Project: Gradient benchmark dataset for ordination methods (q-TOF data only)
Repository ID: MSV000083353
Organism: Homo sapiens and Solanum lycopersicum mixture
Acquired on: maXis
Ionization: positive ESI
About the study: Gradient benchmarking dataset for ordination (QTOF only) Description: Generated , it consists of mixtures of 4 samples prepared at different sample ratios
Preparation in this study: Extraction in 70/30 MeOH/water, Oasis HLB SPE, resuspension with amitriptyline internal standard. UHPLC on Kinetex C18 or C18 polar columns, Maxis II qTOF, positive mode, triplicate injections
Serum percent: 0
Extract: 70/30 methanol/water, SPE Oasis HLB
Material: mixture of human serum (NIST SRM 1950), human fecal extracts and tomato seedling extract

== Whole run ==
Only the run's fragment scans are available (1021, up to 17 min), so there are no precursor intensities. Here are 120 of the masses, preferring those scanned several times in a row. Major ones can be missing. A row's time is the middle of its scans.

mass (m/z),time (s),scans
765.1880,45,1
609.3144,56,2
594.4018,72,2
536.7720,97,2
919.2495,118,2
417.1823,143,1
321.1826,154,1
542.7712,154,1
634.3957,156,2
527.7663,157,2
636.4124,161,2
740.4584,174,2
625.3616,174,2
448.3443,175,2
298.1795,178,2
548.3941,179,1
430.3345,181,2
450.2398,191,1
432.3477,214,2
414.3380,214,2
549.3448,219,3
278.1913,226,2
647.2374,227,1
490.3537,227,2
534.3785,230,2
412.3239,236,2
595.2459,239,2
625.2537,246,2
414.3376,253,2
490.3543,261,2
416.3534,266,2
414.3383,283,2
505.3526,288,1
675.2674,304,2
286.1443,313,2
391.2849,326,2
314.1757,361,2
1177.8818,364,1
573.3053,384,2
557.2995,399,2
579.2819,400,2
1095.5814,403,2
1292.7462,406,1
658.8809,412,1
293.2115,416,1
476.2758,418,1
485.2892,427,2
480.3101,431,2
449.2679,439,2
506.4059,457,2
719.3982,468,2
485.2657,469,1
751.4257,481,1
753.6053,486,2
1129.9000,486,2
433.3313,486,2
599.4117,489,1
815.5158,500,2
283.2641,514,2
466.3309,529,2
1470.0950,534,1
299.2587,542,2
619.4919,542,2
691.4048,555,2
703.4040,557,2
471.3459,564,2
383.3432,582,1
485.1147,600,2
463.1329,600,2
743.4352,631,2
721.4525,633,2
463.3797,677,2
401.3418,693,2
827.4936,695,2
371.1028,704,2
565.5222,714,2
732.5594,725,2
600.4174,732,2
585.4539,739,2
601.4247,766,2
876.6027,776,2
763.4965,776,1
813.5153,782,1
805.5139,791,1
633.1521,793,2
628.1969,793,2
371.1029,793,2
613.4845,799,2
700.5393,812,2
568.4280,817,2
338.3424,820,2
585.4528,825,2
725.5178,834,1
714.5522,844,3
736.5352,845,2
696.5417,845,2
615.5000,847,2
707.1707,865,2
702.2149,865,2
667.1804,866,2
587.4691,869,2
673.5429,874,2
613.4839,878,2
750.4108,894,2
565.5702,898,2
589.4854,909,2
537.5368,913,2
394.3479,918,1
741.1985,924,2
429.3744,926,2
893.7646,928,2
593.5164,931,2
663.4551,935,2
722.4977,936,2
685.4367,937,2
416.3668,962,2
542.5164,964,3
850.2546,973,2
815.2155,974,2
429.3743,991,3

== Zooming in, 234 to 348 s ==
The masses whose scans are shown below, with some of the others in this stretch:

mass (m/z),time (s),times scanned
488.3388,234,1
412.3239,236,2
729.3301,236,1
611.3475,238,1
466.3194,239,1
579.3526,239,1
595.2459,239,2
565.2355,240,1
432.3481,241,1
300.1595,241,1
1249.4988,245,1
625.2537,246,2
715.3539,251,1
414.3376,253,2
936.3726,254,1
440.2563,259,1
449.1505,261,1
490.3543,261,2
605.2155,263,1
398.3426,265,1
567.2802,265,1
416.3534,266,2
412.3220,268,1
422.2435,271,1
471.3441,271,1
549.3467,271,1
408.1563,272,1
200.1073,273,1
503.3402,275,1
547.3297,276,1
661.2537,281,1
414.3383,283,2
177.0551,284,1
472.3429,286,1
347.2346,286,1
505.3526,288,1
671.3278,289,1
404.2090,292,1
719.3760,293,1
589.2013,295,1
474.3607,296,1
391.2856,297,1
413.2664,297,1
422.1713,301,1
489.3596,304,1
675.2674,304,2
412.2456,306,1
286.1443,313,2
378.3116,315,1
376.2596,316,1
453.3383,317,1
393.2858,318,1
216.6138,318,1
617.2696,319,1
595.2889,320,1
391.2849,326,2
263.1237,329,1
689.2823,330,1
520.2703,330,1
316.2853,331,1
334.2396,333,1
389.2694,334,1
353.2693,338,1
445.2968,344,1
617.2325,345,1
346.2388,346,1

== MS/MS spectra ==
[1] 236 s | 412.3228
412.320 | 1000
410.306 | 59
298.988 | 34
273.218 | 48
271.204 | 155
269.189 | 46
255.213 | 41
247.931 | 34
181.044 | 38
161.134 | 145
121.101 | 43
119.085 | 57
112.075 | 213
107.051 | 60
Ion formula probably C27H42NO2+.

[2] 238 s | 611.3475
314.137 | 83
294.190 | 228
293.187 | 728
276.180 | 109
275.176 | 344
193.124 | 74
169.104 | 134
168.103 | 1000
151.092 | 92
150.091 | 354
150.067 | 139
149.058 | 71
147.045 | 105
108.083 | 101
Likely formula C33H46N4O7 ([M+H]+, ion C33H47N4O7+). A better scan would help confirm this.
Peaks: 147.045 C9H7O2+; 150.067 C7H8N3O+; 150.091 C9H12NO+; 168.103 C9H14NO2+; 275.176 C16H23N2O2+; 293.187 C16H25N2O3+

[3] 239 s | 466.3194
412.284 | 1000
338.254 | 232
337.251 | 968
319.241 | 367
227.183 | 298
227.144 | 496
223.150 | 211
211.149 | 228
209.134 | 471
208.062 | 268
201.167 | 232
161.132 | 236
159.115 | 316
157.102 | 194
[M+H]+ of C26H43NO6: glycocholic acid, CC(CCC(=O)NCC(=O)O)C1CCC2C3C(O)CC4CC(O)CCC4(C)C3CC(O)C12C, or an isomer much like it.

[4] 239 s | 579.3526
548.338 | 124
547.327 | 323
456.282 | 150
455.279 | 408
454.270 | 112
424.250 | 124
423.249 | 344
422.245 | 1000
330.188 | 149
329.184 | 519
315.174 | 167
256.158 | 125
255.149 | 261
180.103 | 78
Likely formula C33H46N4O5 ([M+H]+, ion C33H47N4O5+).
Peaks: 255.149 C16H19N2O+; 256.158 C16H20N2O+•; 315.174 C23H23O+; 454.270 C26H36N3O4+ (C7H11NO lost); 455.279 C28H39O5+ (C5H8N4 lost); 547.327 C32H43N4O4+ (CH4O lost); 548.338 C32H44N4O4+•

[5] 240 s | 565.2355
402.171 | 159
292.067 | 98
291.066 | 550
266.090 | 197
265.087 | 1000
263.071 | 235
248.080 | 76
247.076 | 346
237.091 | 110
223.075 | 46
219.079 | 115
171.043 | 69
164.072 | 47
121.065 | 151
Tentatively O=C(C=Cc1ccc2c(c1)C(C(=O)NCCc1ccc(O)cc1)C(c1ccc(O)cc1)O2)NCCc1ccc(O)cc1 or a related isomer (C34H32N2O6, [M+H]+). Class: 2-arylbenzofuran flavonoids.
Peaks: 121.065 C8H9O+; 164.072 C9H10NO2+; 171.043 C11H7O2+; 223.075 C15H11O2+; 237.091 C16H13O2+; 247.076 C17H11O2+; 263.071 C17H11O3+; 265.087 C17H13O3+; 291.066 C18H11O4+; 402.171 C25H24NO4+ (C9H9NO2 lost)
Ranked candidates for C34H32N2O6 [M+H]+: O=C(C=Cc1ccc2c(c1)C(C(=O)NCCc1ccc(O)cc1)C(c1ccc(O)cc1)O2)NCCc1ccc(O)cc1: 45%; not listed: 55%

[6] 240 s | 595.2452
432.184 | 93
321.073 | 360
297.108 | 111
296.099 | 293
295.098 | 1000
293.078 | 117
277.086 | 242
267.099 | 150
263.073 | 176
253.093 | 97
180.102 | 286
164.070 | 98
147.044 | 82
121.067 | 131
Ion formula probably C35H35N2O7+.
Peaks: 147.044 C9H7O2+; 164.070 C9H10NO2+; 180.102 C10H14NO2+; 277.086 C18H13O3+; 295.098 C18H15O4+; 297.108 C13H17N2O6+; 321.073 C14H13N2O7+
Ranked candidates for C35H34N2O7 [M+H]+: COc1cc(C2Oc3ccc(C=CC(=O)NCCc4ccc(O)cc4)cc3C2C(=O)NCCc2ccc(O)cc2)ccc1O: 24%; not listed: 76%

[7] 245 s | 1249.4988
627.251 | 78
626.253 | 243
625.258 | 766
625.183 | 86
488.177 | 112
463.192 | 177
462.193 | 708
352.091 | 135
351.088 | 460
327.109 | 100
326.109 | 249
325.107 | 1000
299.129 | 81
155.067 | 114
Likely Grossamide or its isomer, COc1cc(C2Oc3c(OC)cc(C=CC(=O)NCCc4ccc(O)cc4)cc3C2C(=O)NCCc2ccc(O)cc2)ccc1O or a close isomer (C36H36N2O8, [2M+H]+). Another ion of the same compound would help confirm this.
Peaks: 155.067 C3H11N2O5+; 299.129 C19H15N4+

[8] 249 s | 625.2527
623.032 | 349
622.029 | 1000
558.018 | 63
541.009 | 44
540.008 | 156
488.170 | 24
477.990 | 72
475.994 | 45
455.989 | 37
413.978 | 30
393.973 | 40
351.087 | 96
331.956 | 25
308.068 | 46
Elutes with scan 7, and together they fit one molecule, C36H36N2O8, as [2M+H]+ there and [M+H]+ here. That would make the ion C36H37N2O8+.

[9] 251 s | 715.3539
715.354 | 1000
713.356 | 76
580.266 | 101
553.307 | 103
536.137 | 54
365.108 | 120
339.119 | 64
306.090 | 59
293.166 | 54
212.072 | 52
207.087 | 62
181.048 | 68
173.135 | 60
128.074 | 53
C38H45F2N8O4+ fits the precursor's mass; [M+H]+ of C38H44F2N8O4. Structure not assigned.
Peaks: 207.087 C9H11N4O2+; 715.354 C38H45F2N8O4+ (precursor)

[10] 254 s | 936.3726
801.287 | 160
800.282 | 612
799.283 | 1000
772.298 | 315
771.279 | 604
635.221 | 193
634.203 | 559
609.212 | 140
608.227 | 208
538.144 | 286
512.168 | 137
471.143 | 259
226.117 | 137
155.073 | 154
Tentatively COc1cc(C=C(Oc2cc3c(cc2OC)C=C(C(=O)NCCc2ccc(O)cc2)C(C(=O)NCCc2ccc(O)cc2)C3c2ccc(O)c(OC)c2)C(=O)NCCc2ccc(O)cc2)ccc1O or a related isomer (C54H53N3O12, [M+H]+). A better scan would help confirm this.
Peaks: 155.073 C11H9N+•; 471.143 C28H23O7+; 608.227 C36H34NO8+; 609.212 C36H33O9+; 634.203 C32H32N3O11+; 771.279 C46H43O11+ (C8H11N3O lost); 772.298 C45H44N2O10+•; 799.283 C46H43N2O11+ (C8H11NO lost); 800.282 C45H42N3O11+ (C9H12O lost)
Ranked candidates for C54H53N3O12 [M+H]+: COc1cc(C=C(Oc2cc3c(cc2OC)C=C(C(=O)NCCc2ccc(O)cc2)C(C(=O)NCCc2ccc(O)cc2)C3c2ccc(O)c(OC)c2)C(=O)NCCc2ccc(O)cc2)ccc1O: 36%; COc1cc(C2Oc3c(OC)cc(C=C(Oc4ccc(C=CC(=O)NCCc5ccc(O)cc5)cc4OC)C(=O)NCCc4ccc(O)cc4)cc3C2C(=O)NCCc2ccc(O)cc2)ccc1O: 6%; not listed: 58%

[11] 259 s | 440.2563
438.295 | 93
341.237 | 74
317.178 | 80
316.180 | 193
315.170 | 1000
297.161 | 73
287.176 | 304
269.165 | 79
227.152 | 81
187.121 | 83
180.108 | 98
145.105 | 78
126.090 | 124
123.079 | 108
Ion formula probably C25H34N3O4+.
Peaks: 123.079 C6H9N3+•; 126.090 C7H12NO+; 269.165 C17H21N2O+ (C8H13NO3 lost); 287.176 C17H23N2O2+ (C8H11NO2 lost); 297.161 C18H21N2O2+ (C7H13NO2 lost); 315.170 C18H23N2O3+ (C7H11NO lost)

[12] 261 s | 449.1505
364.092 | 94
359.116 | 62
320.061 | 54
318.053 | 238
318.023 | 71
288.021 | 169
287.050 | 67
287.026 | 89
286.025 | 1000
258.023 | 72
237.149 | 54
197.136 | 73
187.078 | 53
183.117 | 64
Likely formula C22H25ClN2O6 ([M+H]+, ion C22H26ClN2O6+). A better scan would help confirm this.
Peaks: 183.117 C14H15+; 237.149 C14H21O3+; 286.025 C12H11ClO6+•; 318.053 C16H13ClNO4+ (C6H13NO2 lost); 359.116 C19H20ClN2O3+ (C3H6O3 lost)
Ranked candidates for C22H25ClN2O6 [M+H]+: COC(=O)c1c(C)nc(CO)c(C(=O)NC(CC(C)C)C(=O)O)c1-c1ccccc1Cl (in silico): 8%; CCOC(=O)c1c(COCCNC(C)=O)nc(C)c(C(=O)OC)c1-c1ccccc1Cl (in silico): 5%; not listed: 87%

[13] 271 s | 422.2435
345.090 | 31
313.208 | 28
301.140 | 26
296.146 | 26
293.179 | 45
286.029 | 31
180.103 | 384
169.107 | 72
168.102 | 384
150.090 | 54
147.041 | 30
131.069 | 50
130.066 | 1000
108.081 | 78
Low-mass fragments fit 130.066 C9H8N+, 108.081 C7H10N+. Often a marker: 130.066 (indole methylene); isomers are possible.

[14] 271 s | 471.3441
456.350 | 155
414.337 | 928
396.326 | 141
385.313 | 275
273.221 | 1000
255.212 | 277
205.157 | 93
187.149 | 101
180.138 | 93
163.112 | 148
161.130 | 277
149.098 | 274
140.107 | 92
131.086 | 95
Low-mass fragments fit 163.112 C11H15O+, 140.107 C8H14NO+, 131.086 C10H11+.

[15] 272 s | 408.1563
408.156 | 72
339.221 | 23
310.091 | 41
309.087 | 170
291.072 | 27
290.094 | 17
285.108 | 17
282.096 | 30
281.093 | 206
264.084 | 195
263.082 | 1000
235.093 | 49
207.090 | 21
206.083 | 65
Likely formula C22H21N3O5 ([M+H]+, ion C22H22N3O5+). A better scan would help confirm this.
Peaks: 263.082 C16H11N2O2+ (C6H11NO3 lost); 281.093 C16H13N2O3+ (C6H9NO2 lost); 309.087 C17H13N2O4+ (C5H9NO lost); 408.156 C22H22N3O5+ (precursor)
Ranked candidates for C22H21N3O5 [M+H]+: CC(C)C(NC(=O)c1cc2c([nH]c3ccccc32)c(-c2ccc(CO)o2)n1)C(=O)O (in silico): 15%; not listed: 85%

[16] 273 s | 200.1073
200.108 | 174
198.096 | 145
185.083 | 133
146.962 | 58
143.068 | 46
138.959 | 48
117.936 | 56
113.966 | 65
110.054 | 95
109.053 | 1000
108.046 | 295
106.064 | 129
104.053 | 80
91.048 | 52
Likely formula C13H13NO ([M+H]+, ion C13H14NO+). A better scan would help confirm this.
Peaks: 106.064 C7H8N+ (C6H6O lost); 109.053 C6H7NO+•; 185.083 C12H11NO+•; 200.108 C13H14NO+ (precursor)

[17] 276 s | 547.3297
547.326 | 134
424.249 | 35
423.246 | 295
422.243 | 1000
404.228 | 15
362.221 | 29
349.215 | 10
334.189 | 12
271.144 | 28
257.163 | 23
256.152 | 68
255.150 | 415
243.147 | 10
Likely formula C32H42N4O4 ([M+H]+, ion C32H43N4O4+). Class: Tetrapyrroles and derivatives.
Peaks: 255.150 C16H19N2O+; 422.243 C25H32N3O3+ (C7H11NO lost); 547.326 C32H43N4O4+ (precursor)

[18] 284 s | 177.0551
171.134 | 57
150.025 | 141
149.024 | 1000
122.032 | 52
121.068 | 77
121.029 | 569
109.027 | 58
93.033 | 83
Tentatively Monoethyl phthalate, CCOC(=O)c1ccccc1C(=O)O (C10H10O4, [M+H-H2O]+). Class: Benzene and substituted derivatives.
Peaks: 93.033 C6H5O+ (C4H4O2 lost); 121.029 C7H5O2+ (C3H4O lost); 149.024 C8H5O3+ (C2H4 lost)
Ranked candidates for C10H10O4 [M+H-H2O]+: Monoethyl phthalate, CCOC(=O)c1ccccc1C(=O)O: 59%; not listed: 41%

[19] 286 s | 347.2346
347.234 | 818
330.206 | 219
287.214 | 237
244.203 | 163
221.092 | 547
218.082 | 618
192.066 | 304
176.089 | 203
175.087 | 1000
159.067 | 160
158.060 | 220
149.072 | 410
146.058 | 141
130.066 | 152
Likely formula C20H30N2O3 ([M+H]+, ion C20H31N2O3+).
Peaks: 130.066 C9H8N+; 149.072 C8H9N2O+ (C12H22O2 lost); 158.060 C10H8NO+ (C10H23NO2 lost); 175.087 C10H11N2O+ (C10H20O2 lost); 192.066 C10H10NO3+ (C10H21N lost); 218.082 C12H12NO3+ (C8H19N lost); 221.092 C11H13N2O3+ (C9H18 lost); 330.206 C20H28NO3+ (NH3 lost); 347.234 C20H31N2O3+ (precursor)

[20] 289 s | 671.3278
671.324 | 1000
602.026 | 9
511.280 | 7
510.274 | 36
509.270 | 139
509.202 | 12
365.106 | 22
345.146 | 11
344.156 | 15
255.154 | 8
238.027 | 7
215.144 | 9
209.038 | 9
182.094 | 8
Ion formula probably C31H52NaO14+.
Peaks: 215.144 C15H19O+; 344.156 C27H20+•; 365.106 C12H22NaO11+; 509.270 C25H42NaO9+ (C6H10O5 lost); 671.324 C31H52NaO14+ (precursor)

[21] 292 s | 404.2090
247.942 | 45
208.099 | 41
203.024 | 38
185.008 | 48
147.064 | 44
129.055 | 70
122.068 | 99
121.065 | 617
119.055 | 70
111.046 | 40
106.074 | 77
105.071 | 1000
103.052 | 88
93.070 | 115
Likely formula C22H26O6 ([M+NH4]+, ion C22H30NO6+).
Peaks: 93.070 C7H9+; 105.071 C8H9+; 121.065 C8H9O+; 129.055 C6H9O3+; 147.064 C6H11O4+; 185.008 C7H5O6+
Ranked candidates for C22H26O6 [M+NH4]+: Cc1ccc(C2OC3COC(c4ccc(C)cc4)OC3C(C(O)CO)O2)cc1: 26%; Cc1ccc(C2OCC(C(O)C(O)C3COC(c4ccc(C)cc4)O3)O2)cc1: 8%; Cc1ccccc1C1OC2COC(c3ccccc3C)OC2C(C(O)CO)O1: 5%; Cc1ccc(C2OCC(C3OC(c4ccc(C)cc4)OC3C(O)CO)O2)cc1: 5%; not listed: 56%

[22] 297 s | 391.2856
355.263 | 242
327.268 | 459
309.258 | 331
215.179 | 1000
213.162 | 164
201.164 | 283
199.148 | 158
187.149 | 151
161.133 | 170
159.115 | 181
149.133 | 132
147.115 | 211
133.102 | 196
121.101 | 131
[M+H]+ of 12-Ketolithocholic acid (C24H38O4); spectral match. C1(=O)CC2C(CCC3CC(O)CCC32C)C2CCC(C(C)CCC(=O)O)C12C.
Peaks: 121.101 C9H13+; 133.102 C10H13+; 149.133 C11H17+; 161.133 C12H17+; 187.149 C14H19+; 199.148 C15H19+ (C9H20O4 lost); 201.164 C15H21+ (C9H18O4 lost); 215.179 C16H23+ (C8H16O4 lost); 309.258 C23H33+; 327.268 C23H35O+ (CH2O2 + H2O lost); 355.263 C24H35O2+ (2 H2O lost)

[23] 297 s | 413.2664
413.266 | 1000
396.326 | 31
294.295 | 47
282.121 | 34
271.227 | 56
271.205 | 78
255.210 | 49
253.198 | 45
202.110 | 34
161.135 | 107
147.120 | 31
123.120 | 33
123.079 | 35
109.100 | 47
Comes out with scan 22, and the two masses fit one molecule, C24H38O4, as [M+H]+ there and [M+Na]+ here. That would make the ion C24H38NaO4+.

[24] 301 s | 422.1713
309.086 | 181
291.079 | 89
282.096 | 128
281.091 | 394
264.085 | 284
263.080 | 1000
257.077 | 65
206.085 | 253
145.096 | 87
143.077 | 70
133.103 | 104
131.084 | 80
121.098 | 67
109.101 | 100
Ion formula probably C23H24N3O5+. A better scan would help confirm this.

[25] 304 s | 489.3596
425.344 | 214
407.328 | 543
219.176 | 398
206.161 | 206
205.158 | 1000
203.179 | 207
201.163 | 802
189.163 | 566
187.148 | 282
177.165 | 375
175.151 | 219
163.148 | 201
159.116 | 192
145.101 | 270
Mass differences fit CH2O2 + H2O to 425.344. Low-mass fragments fit 163.148 C12H19+, 145.101 C11H13+.

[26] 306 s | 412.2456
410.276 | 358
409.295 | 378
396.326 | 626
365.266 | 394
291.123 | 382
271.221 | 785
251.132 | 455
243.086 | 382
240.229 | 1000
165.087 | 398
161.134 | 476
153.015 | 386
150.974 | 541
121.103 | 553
Ion formula probably C18H39NO7P+. A better scan would help confirm this.

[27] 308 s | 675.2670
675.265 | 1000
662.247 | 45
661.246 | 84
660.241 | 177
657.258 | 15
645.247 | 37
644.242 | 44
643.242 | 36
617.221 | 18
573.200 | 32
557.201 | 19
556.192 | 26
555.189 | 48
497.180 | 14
C40H32FN8O2+ fits the precursor's mass; [M+H]+ of C40H31FN8O2. Structure not assigned.
Peaks: 556.192 C37H23FN5+ (C3H9N3O2 lost); 617.221 C37H26FN8O+ (C3H6O lost); 644.242 C39H29FN8O+•; 660.241 C39H29FN8O2+•; 675.265 C40H32FN8O2+ (precursor)

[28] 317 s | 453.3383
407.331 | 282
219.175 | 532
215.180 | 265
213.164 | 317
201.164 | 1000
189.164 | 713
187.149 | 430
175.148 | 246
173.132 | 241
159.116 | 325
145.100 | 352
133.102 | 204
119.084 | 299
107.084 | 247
Composition C30H45O3+; not identified further. Class: Prenol lipids.
Peaks: 145.100 C11H13+; 173.132 C13H17+; 175.148 C13H19+; 189.164 C14H21+; 201.164 C15H21+; 213.164 C16H21+; 215.180 C16H23+; 219.175 C15H23O+; 407.331 C29H43O+ (CH2O2 lost)

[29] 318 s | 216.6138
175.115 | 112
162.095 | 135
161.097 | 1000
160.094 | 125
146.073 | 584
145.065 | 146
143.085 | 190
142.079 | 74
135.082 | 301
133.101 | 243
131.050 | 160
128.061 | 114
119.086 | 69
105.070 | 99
No annotation.

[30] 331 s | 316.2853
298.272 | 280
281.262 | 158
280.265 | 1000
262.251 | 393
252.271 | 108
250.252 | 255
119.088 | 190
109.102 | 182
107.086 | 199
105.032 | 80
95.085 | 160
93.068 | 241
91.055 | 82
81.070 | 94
Composition C18H38NO3+; not identified further.
Peaks: 81.070 C6H9+; 91.055 C7H7+; 95.085 C7H11+; 107.086 C8H11+; 250.252 C17H32N+; 280.265 C18H34NO+ (2 H2O lost)

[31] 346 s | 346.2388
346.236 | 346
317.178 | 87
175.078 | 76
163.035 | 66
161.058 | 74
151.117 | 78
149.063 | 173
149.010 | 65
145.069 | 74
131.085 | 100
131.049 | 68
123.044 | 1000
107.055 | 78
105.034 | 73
Composition C21H32NO3+; not identified further.
Peaks: 105.034 C7H5O+; 123.044 C7H7O2+; 131.049 C9H7O+; 131.085 C10H11+; 346.236 C21H32NO3+ (precursor)

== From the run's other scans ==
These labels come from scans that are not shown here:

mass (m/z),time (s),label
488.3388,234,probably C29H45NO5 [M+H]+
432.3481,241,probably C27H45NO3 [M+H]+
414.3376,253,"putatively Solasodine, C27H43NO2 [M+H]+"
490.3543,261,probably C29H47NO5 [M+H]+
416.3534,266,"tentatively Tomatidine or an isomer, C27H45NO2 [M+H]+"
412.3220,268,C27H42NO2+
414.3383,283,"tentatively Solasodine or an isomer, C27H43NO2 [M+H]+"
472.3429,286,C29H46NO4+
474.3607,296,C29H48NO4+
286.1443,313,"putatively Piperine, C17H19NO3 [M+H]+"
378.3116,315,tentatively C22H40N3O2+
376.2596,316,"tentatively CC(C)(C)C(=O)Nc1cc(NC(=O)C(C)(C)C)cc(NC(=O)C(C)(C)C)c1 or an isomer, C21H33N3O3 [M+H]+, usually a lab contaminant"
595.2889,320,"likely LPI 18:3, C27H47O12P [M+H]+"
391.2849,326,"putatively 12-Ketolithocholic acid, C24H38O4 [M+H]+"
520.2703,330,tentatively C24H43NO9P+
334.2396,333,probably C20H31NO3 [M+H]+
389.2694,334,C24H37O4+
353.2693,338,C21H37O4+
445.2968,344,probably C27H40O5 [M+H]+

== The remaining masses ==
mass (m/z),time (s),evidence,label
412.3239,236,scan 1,tentatively C27H42NO2+
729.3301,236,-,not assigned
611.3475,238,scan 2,probably C33H46N4O7 [M+H]+
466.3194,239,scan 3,"likely glycocholic acid or an isomer, C26H43NO6 [M+H]+"
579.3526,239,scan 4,probably C33H46N4O5 [M+H]+
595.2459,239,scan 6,tentatively C35H35N2O7+
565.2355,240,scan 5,"tentatively O=C(C=Cc1ccc2c(c1)C(C(=O)NCCc1ccc(O)cc1)C(c1ccc(O)cc1)O2)NCCc1ccc(O)cc1 or an isomer, C34H32N2O6 [M+H]+"
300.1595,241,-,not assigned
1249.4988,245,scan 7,"likely Grossamide or its isomer, C36H36N2O8 [2M+H]+"
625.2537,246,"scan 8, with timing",probably [M+H]+ of the molecule that gives 1249.4988 (likely Grossamide or its isomer)
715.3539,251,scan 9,probably C38H44F2N8O4 [M+H]+
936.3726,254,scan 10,"tentatively COc1cc(C=C(Oc2cc3c(cc2OC)C=C(C(=O)NCCc2ccc(O)cc2)C(C(=O)NCCc2ccc(O)cc2)C3c2ccc(O)c(OC)c2)C(=O)NCCc2ccc(O)cc2)ccc1O or an isomer, C54H53N3O12 [M+H]+"
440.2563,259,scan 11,tentatively C25H34N3O4+
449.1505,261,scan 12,probably C22H25ClN2O6 [M+H]+
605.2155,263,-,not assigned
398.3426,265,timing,probably [M+H-H2O]+ of the molecule that gives 416.3534 (tentatively Tomatidine or an isomer)
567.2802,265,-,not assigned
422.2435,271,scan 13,not assigned
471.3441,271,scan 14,not assigned
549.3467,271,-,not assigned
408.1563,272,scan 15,probably C22H21N3O5 [M+H]+
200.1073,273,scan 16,probably C13H13NO [M+H]+
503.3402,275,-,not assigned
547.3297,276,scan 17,probably C32H42N4O4 [M+H]+
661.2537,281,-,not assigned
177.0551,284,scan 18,"tentatively Monoethyl phthalate, C10H10O4 [M+H-H2O]+, usually a lab contaminant"
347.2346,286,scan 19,probably C20H30N2O3 [M+H]+
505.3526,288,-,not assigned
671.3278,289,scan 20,tentatively C31H52NaO14+
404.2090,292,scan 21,probably C22H26O6 [M+NH4]+
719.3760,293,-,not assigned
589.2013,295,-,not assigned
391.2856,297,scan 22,"putatively 12-Ketolithocholic acid, C24H38O4 [M+H]+"
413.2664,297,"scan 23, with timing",probably [M+Na]+ of the molecule that gives 391.2856 (putatively 12-Ketolithocholic acid)
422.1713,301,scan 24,tentatively C23H24N3O5+
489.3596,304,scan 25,not assigned
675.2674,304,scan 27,probably C40H31FN8O2 [M+H]+
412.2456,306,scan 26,tentatively C18H39NO7P+
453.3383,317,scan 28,C30H45O3+
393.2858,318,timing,"probably [M+NH4]+ of the molecule that gives 376.2596 (C21H33N3O3), usually a lab contaminant"
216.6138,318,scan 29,not assigned
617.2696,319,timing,probably [M+Na]+ of the molecule that gives 595.2889 (likely LPI 18:3)
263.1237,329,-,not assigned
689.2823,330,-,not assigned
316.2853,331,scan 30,C18H38NO3+
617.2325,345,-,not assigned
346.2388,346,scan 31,C21H32NO3+

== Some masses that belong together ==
- At 245 s, 2 masses probably come from one molecule, likely Grossamide or its isomer (C36H36N2O8): 1249.4988 [2M+H]+ and 625.2537 [M+H]+.
- At 266 s, 2 masses probably come from one molecule, tentatively Tomatidine or an isomer (C27H45NO2): 416.3534 [M+H]+ and 398.3426 [M+H-H2O]+.
- At 297 s, 2 masses probably come from one molecule, putatively 12-Ketolithocholic acid (C24H38O4): 391.2856 [M+H]+ and 413.2664 [M+Na]+.
- At 316 s, 2 masses probably come from one molecule, tentatively CC(C)(C)C(=O)Nc1cc(NC(=O)C(C)(C)C)cc(NC(=O)C(C)(C)C)c1 or an isomer (C21H33N3O3), usually a lab contaminant: 376.2596 [M+H]+ and 393.2858 [M+NH4]+.
- At 320 s, 2 masses probably come from one molecule, likely LPI 18:3 (C27H47O12P): 595.2889 [M+H]+ and 617.2696 [M+Na]+.